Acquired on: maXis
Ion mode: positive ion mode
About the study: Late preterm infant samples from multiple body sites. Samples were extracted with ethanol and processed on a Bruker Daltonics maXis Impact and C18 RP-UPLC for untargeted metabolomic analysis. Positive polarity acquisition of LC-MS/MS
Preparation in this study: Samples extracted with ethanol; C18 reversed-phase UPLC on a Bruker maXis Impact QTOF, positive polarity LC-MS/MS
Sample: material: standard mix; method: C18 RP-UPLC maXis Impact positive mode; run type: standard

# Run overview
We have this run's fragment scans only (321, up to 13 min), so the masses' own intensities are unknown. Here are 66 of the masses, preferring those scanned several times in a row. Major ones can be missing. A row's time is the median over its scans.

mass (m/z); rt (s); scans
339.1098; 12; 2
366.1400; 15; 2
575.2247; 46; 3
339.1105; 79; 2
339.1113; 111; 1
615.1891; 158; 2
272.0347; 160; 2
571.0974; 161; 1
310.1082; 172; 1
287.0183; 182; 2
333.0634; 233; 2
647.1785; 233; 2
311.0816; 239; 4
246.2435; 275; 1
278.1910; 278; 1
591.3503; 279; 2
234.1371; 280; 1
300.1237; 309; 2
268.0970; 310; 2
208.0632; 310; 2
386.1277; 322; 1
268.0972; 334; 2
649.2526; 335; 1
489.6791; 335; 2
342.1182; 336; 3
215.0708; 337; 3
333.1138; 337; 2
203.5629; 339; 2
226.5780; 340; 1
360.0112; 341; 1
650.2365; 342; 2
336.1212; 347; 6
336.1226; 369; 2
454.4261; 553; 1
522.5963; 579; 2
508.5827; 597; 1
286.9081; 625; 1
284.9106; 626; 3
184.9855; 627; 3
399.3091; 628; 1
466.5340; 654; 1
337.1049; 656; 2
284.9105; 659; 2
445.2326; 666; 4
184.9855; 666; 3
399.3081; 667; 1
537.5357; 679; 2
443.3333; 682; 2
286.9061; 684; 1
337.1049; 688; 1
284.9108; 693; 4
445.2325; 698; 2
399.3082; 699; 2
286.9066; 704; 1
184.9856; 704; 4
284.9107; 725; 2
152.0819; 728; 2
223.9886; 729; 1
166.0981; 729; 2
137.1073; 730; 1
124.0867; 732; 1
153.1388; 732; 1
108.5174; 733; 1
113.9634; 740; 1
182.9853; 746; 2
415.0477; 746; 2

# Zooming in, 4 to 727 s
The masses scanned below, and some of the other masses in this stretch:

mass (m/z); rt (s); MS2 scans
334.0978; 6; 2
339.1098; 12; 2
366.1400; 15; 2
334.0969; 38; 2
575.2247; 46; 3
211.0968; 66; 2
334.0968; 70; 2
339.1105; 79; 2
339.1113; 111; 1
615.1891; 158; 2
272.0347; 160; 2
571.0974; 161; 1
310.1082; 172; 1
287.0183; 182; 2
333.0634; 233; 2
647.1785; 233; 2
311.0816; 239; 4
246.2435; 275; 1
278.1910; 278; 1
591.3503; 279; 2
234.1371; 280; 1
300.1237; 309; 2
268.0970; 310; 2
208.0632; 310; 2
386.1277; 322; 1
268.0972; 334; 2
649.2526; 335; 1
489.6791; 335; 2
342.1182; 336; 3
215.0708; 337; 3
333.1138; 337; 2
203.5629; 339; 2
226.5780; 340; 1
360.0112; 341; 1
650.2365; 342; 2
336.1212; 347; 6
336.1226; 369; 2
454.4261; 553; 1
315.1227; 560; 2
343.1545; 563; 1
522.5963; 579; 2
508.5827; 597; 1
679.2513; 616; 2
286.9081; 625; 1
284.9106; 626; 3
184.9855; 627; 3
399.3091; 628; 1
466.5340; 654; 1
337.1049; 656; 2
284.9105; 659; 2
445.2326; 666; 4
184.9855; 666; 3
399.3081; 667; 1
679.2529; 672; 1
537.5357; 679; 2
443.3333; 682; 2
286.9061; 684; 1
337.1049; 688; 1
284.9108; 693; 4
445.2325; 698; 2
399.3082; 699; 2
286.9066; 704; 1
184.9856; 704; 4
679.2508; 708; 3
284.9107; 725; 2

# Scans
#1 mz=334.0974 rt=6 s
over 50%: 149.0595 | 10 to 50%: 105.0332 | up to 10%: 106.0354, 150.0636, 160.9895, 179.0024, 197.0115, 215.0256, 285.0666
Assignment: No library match. No formula scored well.

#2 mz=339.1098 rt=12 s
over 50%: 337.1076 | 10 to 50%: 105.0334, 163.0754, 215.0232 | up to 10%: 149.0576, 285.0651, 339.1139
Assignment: Tentatively Diethylene glycol dibenzoate, O=C(OCCOCCOC(=O)c1ccccc1)c1ccccc1 (C18H18O5, [M+Na]+). What was isolated is the M+2 isotope of that ion.

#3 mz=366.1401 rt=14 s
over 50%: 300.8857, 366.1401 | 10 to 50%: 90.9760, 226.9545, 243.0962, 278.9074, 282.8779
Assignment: Ion formula C14H24NO10+; adduct and structure open. This scan alone may not settle the call.

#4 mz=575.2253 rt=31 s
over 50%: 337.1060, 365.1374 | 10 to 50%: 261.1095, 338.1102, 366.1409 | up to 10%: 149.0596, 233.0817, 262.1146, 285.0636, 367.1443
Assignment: Likely formula C31H36O9 ([M+Na]+, ion C31H36NaO9+).
Peak formulas, by exact mass: 149.0596 C9H9O2+ | 233.0817 C13H13O4+ | 261.1095 C13H18NaO4+ | 285.0636 C12H13O8+

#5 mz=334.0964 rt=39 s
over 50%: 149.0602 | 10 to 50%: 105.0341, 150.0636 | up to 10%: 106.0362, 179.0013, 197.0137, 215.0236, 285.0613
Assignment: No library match. No formula scored well.

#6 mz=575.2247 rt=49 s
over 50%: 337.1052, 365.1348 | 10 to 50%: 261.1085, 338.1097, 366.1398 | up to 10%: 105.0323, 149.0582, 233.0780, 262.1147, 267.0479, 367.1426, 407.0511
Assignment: Likely formula C31H36O9 ([M+Na]+, ion C31H36NaO9+).
Peak formulas, by exact mass: 233.0780 C11H14NaO4+ | 261.1085 C13H18NaO4+

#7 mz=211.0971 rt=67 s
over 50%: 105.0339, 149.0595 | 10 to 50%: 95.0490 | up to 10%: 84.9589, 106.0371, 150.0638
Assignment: Likely 2-(2-Hydroxyethoxy)ethyl benzoate, O=C(OCCOCCO)c1ccccc1 (C11H14O4, [M+H]+). Likely class: Benzene and substituted derivatives.
Candidates for C11H14O4 [M+H]+, with the chance of each: 2-(2-Hydroxyethoxy)ethyl benzoate, O=C(OCCOCCO)c1ccccc1 (75%) | none of these (25%)
Peak formulas, by exact mass: 95.0490 C6H7O+ | 105.0339 C7H5O+ benzoyl | 149.0595 C9H9O2+ (C2H6O2 lost)

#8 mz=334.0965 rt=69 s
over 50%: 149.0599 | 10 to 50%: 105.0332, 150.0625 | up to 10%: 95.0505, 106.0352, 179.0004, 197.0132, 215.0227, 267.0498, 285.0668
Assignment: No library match. No formula scored well.

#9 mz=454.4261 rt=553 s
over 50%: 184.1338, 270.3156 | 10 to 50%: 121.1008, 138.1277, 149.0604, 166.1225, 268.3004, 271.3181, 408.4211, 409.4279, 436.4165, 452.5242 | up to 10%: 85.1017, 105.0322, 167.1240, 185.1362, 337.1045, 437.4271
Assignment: [M+H]+ of C28H55NO3; a weak lead is 10-(octadecylamino)-10-oxodecanoic acid, CCCCCCCCCCCCCCCCCCNC(=O)CCCCCCCCC(=O)O or something close to it. Likely class: Fatty Acyls. This scan alone may not settle the call.
Peak formulas, by exact mass: 85.1017 C6H13+ | 105.0322 C7H5O+ | 121.1008 C9H13+ | 138.1277 C9H16N+ | 166.1225 C10H16NO+ | 184.1338 C10H18NO2+ | 268.3004 C18H38N+ | 270.3156 C18H40N+ | 408.4211 C27H54NO+ (CH2O2 lost) | 436.4165 C28H54NO2+ (H2O lost)

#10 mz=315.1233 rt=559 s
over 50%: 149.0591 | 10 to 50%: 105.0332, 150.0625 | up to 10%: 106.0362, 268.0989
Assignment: Likely Diethylene glycol dibenzoate, O=C(OCCOCCOC(=O)c1ccccc1)c1ccccc1 or a close isomer (C18H18O5, [M+H]+).
Candidates for C18H18O5 [M+H]+, with the chance of each: Diethylene glycol dibenzoate, O=C(OCCOCCOC(=O)c1ccccc1)c1ccccc1 (42%) | none of these (58%)
Peak formulas, by exact mass: 105.0332 C7H5O+ | 149.0591 C9H9O2+

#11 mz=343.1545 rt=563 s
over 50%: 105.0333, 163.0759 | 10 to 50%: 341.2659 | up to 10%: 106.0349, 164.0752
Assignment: Tentatively Di(propylene glycol) dibenzoate, CC(COCC(C)OC(=O)c1ccccc1)OC(=O)c1ccccc1 (C20H22O5, [M+H]+). Likely class: Benzene and substituted derivatives.
Candidates for C20H22O5 [M+H]+, with the chance of each: Di(propylene glycol) dibenzoate, CC(COCC(C)OC(=O)c1ccccc1)OC(=O)c1ccccc1 (61%) | 2-(2-benzoyloxypropoxy)propyl benzoate, CC(COC(=O)c1ccccc1)OCC(C)OC(=O)c1ccccc1 (11%) | 3-(3-benzoyloxypropoxy)propyl benzoate, O=C(OCCCOCCCOC(=O)c1ccccc1)c1ccccc1 (10%) | 2-(1-benzoyloxypropan-2-yloxy)propyl benzoate, CC(COC(=O)c1ccccc1)OC(C)COC(=O)c1ccccc1 (9%) | none of these (9%)
Peak formulas, by exact mass: 105.0333 C7H5O+ | 163.0759 C10H11O2+

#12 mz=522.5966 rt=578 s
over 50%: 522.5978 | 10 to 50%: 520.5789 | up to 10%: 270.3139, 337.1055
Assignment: Ion formula C36H76N+; adduct and structure open.

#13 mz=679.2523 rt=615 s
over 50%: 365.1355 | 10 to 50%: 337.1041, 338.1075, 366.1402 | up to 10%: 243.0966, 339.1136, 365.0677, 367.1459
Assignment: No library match. Tentative formulas, best first: C40H39O10+ 0.16.

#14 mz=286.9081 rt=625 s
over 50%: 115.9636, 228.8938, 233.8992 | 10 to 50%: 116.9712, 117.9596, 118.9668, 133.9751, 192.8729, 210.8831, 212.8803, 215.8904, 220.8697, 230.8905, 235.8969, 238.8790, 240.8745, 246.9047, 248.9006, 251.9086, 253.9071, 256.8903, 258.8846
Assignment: Reads as inorganic or metal-containing ion.

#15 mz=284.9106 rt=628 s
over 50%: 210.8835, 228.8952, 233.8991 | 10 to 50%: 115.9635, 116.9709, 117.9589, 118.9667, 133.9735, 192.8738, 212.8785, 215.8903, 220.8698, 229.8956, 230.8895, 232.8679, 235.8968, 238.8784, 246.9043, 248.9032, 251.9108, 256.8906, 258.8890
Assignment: Reads as inorganic or metal-containing ion.

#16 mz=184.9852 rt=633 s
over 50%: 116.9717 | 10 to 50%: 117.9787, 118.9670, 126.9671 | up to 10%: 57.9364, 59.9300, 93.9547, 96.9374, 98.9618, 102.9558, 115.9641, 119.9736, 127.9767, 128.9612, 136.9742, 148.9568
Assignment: Reads as inorganic or metal-containing ion.

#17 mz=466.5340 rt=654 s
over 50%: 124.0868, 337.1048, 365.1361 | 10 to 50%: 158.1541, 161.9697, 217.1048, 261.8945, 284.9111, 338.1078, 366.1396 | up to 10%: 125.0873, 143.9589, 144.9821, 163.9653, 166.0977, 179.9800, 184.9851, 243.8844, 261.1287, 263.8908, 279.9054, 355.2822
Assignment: Tentative composition C32H68N+. This scan alone may not settle the call. Some main peaks are unassigned, so the spectrum may be mixed.

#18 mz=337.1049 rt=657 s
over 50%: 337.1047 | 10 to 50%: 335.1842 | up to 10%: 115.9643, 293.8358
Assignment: Tentative composition C18H18NaO5+. Another ion of the same compound would help confirm this.

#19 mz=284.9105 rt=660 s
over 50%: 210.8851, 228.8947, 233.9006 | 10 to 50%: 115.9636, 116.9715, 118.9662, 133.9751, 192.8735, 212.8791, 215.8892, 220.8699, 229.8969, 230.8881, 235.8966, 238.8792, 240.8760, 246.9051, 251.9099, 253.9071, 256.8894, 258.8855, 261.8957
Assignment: Reads as inorganic or metal-containing ion.

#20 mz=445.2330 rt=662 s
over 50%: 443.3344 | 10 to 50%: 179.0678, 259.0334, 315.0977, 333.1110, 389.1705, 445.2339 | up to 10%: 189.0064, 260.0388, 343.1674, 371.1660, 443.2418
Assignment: Tentative composition C20H39NaO7P+.

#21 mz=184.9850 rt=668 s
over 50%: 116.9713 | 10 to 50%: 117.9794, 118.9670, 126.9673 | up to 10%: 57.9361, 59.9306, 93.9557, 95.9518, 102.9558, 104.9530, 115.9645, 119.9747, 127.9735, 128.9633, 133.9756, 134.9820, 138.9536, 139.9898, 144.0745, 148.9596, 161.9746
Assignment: Reads as inorganic or metal-containing ion.

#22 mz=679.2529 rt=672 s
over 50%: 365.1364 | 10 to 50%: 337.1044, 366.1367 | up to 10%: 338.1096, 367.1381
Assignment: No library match. Tentative formulas, best first: C40H39O10+ 0.18.

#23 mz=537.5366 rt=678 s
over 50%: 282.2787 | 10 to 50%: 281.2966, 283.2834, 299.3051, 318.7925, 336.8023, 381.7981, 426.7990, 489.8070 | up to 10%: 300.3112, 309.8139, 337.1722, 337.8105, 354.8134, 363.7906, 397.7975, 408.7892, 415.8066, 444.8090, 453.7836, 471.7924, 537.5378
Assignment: [M+H]+ of C34H68N2O2; a weak lead is N-[2-(hexadecanoylamino)ethyl]hexadecanamide, CCCCCCCCCCCCCCCC(=O)NCCNC(=O)CCCCCCCCCCCCCCC or something close to it. Likely class: Fatty Acyls.
Peak formulas, by exact mass: 281.2966 C18H37N2+ | 282.2787 C18H36NO+ | 299.3051 C18H39N2O+ | 537.5378 C34H69N2O2+ (precursor)

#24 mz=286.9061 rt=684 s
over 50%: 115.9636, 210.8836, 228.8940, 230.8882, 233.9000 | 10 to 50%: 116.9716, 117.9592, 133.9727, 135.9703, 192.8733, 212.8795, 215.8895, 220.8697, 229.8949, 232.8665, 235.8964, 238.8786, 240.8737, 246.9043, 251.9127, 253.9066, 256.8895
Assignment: Reads as inorganic or metal-containing ion.

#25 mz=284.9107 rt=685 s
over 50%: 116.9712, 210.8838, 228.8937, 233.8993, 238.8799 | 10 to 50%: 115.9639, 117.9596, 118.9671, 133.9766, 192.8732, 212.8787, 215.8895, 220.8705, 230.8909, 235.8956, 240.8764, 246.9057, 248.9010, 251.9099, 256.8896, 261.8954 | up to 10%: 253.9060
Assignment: Reads as inorganic or metal-containing ion.

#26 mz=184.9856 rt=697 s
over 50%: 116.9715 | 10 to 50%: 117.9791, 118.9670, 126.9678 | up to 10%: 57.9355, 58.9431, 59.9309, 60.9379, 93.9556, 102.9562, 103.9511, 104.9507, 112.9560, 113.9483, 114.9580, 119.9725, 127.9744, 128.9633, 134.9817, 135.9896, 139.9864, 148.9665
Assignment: Reads as inorganic or metal-containing ion.

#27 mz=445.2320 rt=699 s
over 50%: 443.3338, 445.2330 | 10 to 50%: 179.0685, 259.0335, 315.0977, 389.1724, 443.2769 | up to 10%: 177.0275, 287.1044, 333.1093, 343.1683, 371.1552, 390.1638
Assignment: Tentative composition C20H39NaO7P+.

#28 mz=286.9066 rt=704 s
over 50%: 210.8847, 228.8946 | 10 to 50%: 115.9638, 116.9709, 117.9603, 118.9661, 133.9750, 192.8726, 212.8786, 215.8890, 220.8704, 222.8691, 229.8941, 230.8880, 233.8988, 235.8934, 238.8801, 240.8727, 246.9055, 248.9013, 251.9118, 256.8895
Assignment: Reads as inorganic or metal-containing ion.

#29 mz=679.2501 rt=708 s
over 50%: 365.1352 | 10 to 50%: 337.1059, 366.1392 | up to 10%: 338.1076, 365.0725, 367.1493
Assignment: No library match. Tentative formulas, best first: C29H43O18+ 0.10.

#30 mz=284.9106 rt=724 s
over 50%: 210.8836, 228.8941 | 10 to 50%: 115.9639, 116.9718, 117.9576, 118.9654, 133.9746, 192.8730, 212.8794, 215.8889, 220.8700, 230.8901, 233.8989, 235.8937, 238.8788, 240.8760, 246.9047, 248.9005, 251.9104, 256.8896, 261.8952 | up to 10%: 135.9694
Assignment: Reads as inorganic or metal-containing ion.

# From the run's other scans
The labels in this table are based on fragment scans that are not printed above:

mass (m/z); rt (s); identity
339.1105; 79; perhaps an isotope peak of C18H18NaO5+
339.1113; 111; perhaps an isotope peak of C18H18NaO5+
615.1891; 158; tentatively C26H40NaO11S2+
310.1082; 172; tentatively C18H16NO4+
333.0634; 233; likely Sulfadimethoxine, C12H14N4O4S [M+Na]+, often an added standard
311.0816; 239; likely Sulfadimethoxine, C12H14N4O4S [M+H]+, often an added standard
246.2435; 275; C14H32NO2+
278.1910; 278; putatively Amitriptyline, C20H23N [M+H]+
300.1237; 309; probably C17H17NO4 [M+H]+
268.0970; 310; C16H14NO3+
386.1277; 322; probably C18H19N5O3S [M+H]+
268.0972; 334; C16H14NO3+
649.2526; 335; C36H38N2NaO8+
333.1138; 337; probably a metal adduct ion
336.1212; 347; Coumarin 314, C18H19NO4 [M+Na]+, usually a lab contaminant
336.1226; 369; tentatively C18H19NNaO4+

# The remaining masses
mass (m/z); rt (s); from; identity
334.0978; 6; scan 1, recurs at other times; unknown (perhaps background, or a peak's tail)
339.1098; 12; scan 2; perhaps an isotope peak of C18H18NaO5+
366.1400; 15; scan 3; probably C14H24NO10+
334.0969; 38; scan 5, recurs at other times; unknown (perhaps background, or a peak's tail)
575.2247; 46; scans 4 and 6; probably C31H36O9 [M+Na]+
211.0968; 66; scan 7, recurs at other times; likely 2-(2-Hydroxyethoxy)ethyl benzoate, C11H14O4 [M+H]+, usually a lab contaminant (perhaps background, or a peak's tail)
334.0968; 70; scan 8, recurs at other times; unknown (perhaps background, or a peak's tail)
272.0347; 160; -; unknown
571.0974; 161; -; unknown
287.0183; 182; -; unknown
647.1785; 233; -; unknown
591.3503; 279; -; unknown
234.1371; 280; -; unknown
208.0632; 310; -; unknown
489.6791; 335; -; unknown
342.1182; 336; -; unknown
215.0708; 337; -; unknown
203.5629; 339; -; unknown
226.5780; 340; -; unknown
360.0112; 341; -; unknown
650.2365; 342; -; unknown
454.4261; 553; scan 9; tentatively 10-(octadecylamino)-10-oxodecanoic acid or an isomer, C28H55NO3 [M+H]+, usually a lab contaminant
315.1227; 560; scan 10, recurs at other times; likely Diethylene glycol dibenzoate or an isomer, C18H18O5 [M+H]+, usually a lab contaminant (perhaps background, or a peak's tail)
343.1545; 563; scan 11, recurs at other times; tentatively Di(propylene glycol) dibenzoate, C20H22O5 [M+H]+, usually a lab contaminant (perhaps background, or a peak's tail)
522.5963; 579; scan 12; probably C36H76N+
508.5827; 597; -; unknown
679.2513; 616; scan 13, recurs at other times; unknown (perhaps background, or a peak's tail)
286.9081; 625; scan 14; probably an inorganic or metal-containing ion
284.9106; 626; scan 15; probably an inorganic or metal-containing ion
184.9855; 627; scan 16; probably an inorganic or metal-containing ion
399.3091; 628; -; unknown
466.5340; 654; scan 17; tentatively C32H68N+ (the spectrum may be mixed)
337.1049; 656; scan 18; tentatively C18H18NaO5+
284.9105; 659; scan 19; probably an inorganic or metal-containing ion
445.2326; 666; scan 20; tentatively C20H39NaO7P+
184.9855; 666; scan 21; probably an inorganic or metal-containing ion
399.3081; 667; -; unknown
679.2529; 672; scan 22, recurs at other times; unknown (perhaps background, or a peak's tail)
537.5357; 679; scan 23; tentatively N-[2-(hexadecanoylamino)ethyl]hexadecanamide or an isomer, C34H68N2O2 [M+H]+, usually a lab contaminant
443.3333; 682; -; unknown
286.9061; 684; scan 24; probably an inorganic or metal-containing ion
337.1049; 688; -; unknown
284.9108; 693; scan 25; probably an inorganic or metal-containing ion
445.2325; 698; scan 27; tentatively C20H39NaO7P+
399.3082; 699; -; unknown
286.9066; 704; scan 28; probably an inorganic or metal-containing ion
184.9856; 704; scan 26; probably an inorganic or metal-containing ion
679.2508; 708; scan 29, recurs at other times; unknown (perhaps background, or a peak's tail)
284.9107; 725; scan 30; probably an inorganic or metal-containing ion